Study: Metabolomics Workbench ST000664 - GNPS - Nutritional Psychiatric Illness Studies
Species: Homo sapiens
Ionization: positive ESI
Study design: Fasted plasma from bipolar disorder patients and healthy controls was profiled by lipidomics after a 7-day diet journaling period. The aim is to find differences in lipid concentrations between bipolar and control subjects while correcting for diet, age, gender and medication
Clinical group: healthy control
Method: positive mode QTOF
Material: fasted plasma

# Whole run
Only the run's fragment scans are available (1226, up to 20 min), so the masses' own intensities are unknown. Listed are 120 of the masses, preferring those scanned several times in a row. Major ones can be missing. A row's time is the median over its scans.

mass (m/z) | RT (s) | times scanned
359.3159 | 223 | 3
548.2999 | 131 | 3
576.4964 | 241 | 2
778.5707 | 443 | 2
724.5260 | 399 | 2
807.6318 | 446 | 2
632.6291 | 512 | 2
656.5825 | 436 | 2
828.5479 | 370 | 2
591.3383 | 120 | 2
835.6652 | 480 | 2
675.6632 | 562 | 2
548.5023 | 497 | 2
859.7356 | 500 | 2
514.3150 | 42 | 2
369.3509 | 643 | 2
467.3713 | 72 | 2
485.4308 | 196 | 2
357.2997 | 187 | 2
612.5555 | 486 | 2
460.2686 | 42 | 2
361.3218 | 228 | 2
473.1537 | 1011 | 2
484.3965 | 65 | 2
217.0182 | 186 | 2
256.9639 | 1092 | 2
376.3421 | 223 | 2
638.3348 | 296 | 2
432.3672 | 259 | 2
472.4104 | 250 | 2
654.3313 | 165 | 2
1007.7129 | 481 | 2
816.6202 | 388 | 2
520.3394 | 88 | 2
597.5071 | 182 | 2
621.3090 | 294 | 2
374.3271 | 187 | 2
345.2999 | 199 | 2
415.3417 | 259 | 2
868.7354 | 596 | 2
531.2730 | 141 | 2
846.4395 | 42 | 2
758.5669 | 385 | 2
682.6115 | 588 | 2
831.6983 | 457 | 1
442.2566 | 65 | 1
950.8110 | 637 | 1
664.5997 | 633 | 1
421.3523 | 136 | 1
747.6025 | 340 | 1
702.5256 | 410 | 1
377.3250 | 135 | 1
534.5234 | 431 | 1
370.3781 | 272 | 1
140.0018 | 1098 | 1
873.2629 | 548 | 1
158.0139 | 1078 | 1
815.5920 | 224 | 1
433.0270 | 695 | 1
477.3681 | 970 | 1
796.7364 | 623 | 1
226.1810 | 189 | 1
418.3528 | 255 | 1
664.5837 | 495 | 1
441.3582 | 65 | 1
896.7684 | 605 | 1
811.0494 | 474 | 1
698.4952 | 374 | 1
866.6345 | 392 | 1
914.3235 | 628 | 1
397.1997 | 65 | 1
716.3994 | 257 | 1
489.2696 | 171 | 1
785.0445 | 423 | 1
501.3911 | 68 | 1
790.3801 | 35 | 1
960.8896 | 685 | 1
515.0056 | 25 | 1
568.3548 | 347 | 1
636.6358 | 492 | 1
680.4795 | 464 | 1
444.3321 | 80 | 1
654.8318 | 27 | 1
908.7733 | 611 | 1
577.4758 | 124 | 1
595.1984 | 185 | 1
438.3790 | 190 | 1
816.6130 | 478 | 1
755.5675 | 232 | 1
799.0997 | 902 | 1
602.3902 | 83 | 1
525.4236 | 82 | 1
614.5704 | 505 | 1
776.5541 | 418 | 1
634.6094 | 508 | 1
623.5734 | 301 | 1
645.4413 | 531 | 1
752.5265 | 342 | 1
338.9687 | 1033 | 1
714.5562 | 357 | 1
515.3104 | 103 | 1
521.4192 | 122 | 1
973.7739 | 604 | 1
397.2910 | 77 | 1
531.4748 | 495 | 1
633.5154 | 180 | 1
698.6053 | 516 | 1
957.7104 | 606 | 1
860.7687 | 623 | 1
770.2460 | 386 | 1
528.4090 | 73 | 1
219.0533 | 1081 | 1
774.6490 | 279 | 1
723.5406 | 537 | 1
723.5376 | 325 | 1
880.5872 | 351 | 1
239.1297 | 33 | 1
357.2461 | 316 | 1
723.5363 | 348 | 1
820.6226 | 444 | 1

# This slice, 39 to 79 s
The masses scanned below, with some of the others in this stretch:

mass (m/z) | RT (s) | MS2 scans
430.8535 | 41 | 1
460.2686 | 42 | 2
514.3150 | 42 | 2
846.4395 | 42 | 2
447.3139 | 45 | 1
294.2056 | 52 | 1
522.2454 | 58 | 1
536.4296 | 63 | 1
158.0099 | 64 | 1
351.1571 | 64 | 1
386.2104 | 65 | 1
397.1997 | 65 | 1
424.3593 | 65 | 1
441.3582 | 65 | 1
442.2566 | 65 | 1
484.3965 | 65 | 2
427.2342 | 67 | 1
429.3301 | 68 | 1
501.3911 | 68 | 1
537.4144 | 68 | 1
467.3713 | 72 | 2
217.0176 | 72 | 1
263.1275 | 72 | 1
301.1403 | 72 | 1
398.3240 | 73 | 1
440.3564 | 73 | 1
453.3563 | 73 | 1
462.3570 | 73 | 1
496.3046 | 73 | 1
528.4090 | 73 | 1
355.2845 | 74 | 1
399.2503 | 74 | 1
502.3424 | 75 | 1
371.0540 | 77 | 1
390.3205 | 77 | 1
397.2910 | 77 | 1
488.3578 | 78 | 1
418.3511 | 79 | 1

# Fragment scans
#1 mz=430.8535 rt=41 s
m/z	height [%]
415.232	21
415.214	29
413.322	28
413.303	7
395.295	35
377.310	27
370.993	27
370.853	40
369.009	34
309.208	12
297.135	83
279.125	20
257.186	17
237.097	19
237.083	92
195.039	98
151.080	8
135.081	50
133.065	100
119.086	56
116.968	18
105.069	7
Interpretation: Fragments with one fitting formula: 135.081 C9H11O+, 119.086 C9H11+. No formula scored well. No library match.

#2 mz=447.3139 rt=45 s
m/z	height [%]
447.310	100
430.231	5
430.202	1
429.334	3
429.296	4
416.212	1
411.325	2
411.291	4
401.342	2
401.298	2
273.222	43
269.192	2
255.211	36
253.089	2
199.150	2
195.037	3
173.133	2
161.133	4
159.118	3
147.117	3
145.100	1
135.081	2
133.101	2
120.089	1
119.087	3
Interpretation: Fragments with one fitting formula: 173.133 C13H17+, 161.133 C12H17+, 159.118 C12H15+, 147.117 C11H15+, 119.087 C9H11+. No formula scored well. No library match.

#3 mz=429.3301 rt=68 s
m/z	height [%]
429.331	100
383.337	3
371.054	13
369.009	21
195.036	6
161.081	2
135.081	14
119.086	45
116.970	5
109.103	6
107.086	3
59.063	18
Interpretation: Fragments with one fitting formula: 119.086 C9H11+, 107.086 C8H11+. No formula scored well. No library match.

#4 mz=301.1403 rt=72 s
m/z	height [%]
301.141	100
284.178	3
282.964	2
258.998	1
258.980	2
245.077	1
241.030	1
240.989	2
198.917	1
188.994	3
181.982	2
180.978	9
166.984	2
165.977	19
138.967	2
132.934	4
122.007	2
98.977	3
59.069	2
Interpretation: Ion formula probably C16H22NaO4+.

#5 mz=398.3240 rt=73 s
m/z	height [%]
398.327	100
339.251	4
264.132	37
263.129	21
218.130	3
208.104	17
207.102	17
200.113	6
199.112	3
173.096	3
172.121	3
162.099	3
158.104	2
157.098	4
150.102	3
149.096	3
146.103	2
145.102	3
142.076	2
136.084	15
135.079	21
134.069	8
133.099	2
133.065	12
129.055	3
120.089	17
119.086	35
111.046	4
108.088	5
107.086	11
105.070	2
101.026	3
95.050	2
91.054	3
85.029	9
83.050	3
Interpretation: Ion formula probably C23H44NO4+.

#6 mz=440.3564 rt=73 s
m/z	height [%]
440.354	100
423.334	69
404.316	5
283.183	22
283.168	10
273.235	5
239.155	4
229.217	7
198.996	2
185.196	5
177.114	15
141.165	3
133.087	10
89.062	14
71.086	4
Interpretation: Mass differences fit NH3 to 423.334. Fragments with one fitting formula: 133.087 C6H13O3+, 71.086 C5H11+. No formula scored well. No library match.

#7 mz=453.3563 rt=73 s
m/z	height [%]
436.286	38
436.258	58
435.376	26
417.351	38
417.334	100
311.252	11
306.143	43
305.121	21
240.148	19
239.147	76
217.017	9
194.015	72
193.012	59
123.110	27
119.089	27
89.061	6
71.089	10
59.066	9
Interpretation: Ion formula probably C27H49O5+.

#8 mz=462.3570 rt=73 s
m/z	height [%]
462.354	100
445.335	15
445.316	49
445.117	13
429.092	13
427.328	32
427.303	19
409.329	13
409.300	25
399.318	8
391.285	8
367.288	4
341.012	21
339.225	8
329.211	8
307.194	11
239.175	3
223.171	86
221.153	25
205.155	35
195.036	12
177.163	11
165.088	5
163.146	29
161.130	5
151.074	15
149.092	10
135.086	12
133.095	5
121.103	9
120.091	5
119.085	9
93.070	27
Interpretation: Mass differences fit NH3 to 445.335. Fragments with one fitting formula: 93.070 C7H9+. No formula scored well. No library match.

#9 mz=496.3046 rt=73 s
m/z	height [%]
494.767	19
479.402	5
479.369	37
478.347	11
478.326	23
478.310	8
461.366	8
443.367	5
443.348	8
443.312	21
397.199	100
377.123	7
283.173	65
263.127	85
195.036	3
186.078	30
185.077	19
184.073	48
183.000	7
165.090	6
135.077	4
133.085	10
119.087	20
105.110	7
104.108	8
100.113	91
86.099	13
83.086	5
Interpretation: Fragments with one fitting formula: 104.108 C5H14NO+, 100.113 C6H14N+, 83.086 C6H11+. No formula scored well. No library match.

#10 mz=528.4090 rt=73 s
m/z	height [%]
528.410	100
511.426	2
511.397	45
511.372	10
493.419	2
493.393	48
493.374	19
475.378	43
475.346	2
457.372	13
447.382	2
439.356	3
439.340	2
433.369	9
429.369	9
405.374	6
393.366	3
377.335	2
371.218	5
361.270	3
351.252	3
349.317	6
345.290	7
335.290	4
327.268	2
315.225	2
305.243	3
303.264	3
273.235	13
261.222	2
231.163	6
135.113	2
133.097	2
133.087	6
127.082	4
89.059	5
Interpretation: Ion formula probably C26H58NO9+. This scan alone may not settle the call.

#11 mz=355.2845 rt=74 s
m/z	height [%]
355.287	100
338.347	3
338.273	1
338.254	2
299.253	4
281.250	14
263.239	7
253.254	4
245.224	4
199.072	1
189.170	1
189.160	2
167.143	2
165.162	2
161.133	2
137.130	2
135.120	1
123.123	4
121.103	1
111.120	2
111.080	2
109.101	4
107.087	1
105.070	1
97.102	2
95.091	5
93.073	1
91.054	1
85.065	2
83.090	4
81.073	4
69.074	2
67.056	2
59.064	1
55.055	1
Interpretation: A weak lead: MG 18:2, C21H38O4, [M+H]+.

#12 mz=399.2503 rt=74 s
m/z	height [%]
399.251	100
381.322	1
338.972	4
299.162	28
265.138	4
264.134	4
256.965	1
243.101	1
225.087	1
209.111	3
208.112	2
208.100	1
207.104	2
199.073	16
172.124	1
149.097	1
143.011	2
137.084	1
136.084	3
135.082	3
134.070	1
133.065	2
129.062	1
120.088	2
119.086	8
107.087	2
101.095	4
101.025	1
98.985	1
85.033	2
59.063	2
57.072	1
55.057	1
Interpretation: Elutes with scan 11, and the two masses fit one molecule, C21H38O4, as [M+H]+ there and [M+2Na-H]+ here. From this scan alone: Likely Tri(butoxyethyl)phosphate, CCCCOCCOP(=O)(OCCOCCCC)OCCOCCCC (C18H39O7P, [M+H]+). Confidence 0.81. Likely class: Organic phosphoric acids and derivatives.
Structure candidates for C18H39O7P [M+H]+, most likely first: Tri(butoxyethyl)phosphate, CCCCOCCOP(=O)(OCCOCCCC)OCCOCCCC (81%); not listed (19%)
Peaks: 107.087 C8H11+; 119.086 C9H11+; 133.065 C9H9O+; 143.011 C2H8O5P+; 199.073 C6H16O5P+; 243.101 C8H20O6P+; 299.162 C12H28O6P+ (*OP(=O)(OCCOCCCC)OCCOCCCC); 399.251 precursor

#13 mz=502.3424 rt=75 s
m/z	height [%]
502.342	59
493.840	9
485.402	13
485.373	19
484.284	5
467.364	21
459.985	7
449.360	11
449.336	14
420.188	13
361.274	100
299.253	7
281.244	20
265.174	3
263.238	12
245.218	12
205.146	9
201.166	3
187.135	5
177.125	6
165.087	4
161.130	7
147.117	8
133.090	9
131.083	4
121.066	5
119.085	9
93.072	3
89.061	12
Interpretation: Fragments with one fitting formula: 147.117 C11H15+, 119.085 C9H11+, 89.061 C4H9O2+. No formula scored well. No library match.

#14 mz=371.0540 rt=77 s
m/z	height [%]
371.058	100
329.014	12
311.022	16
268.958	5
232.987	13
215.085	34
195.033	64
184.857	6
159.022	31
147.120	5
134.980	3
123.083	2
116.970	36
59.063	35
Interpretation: Likely metal adduct ion. This scan alone may not settle the call. Confidence 0.75.

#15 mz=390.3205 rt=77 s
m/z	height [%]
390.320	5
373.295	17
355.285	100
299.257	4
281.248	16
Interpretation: C21H44NO5+; most likely C21H40O5 as [M+NH4]+. No structure assigned. Confidence 0.99. Likely class: Glycerolipids.
Peaks: 281.248 C18H33O2+; 299.257 C18H35O3+; 355.285 C21H39O4+; 373.295 C21H41O5+; 390.320 precursor

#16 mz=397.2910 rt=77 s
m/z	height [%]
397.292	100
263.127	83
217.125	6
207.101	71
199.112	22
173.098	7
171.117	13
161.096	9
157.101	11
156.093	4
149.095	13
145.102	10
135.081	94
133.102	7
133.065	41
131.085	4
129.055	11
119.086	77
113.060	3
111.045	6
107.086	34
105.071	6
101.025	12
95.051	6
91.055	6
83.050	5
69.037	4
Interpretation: A weak lead: MG 18:0;O, C21H42O5, [M+Na]+. This ion alone may not settle the call. Confidence 0.59.
Peaks: 83.050 C5H7O+; 91.055 C7H7+; 105.071 C8H9+; 107.086 C8H11+; 111.045 C6H7O2+; 119.086 C9H11+; 129.055 C6H9O3+; 133.065 C9H9O+; 133.102 C10H13+; 135.081 C9H11O+; 145.102 C11H13+; 149.095 C8H14NaO+; 157.101 C12H13+; 161.096 C11H13O+; 171.117 C13H15+; 397.292 precursor

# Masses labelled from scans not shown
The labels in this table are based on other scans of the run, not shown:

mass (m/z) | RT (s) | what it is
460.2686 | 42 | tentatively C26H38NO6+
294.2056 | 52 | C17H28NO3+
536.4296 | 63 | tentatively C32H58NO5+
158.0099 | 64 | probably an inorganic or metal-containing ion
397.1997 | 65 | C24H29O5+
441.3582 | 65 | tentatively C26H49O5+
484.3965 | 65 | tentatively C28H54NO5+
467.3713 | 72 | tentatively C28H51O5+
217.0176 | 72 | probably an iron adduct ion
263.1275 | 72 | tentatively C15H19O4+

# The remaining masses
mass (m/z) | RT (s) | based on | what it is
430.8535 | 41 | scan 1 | unknown
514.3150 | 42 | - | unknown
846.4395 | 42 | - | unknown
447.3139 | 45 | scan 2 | unknown
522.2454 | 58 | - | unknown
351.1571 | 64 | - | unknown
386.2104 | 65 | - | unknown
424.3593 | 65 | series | likely a PEG-type polymer or detergent, in a series with steps of C2H4O
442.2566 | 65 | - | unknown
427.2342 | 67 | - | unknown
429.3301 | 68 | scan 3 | unknown
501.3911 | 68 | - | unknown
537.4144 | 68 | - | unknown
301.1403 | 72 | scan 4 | tentatively C16H22NaO4+
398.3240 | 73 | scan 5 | tentatively C23H44NO4+
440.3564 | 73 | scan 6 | unknown
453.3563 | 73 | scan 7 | tentatively C27H49O5+
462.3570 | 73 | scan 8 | unknown
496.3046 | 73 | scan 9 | unknown
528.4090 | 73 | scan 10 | tentatively C26H58NO9+
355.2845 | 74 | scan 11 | tentatively MG 18:2, C21H38O4 [M+H]+
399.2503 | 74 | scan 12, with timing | likely Tri(butoxyethyl)phosphate, C18H39O7P [M+H]+, usually a lab contaminant, though it may just be [M+2Na-H]+ of the molecule that gives 355.2845 (tentatively MG 18:2)
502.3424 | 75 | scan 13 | unknown
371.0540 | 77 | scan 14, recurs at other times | probably a metal adduct ion (perhaps background, or a peak's tail)
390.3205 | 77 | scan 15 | probably C21H40O5 [M+NH4]+
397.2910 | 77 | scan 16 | tentatively MG 18:0;O, C21H42O5 [M+Na]+
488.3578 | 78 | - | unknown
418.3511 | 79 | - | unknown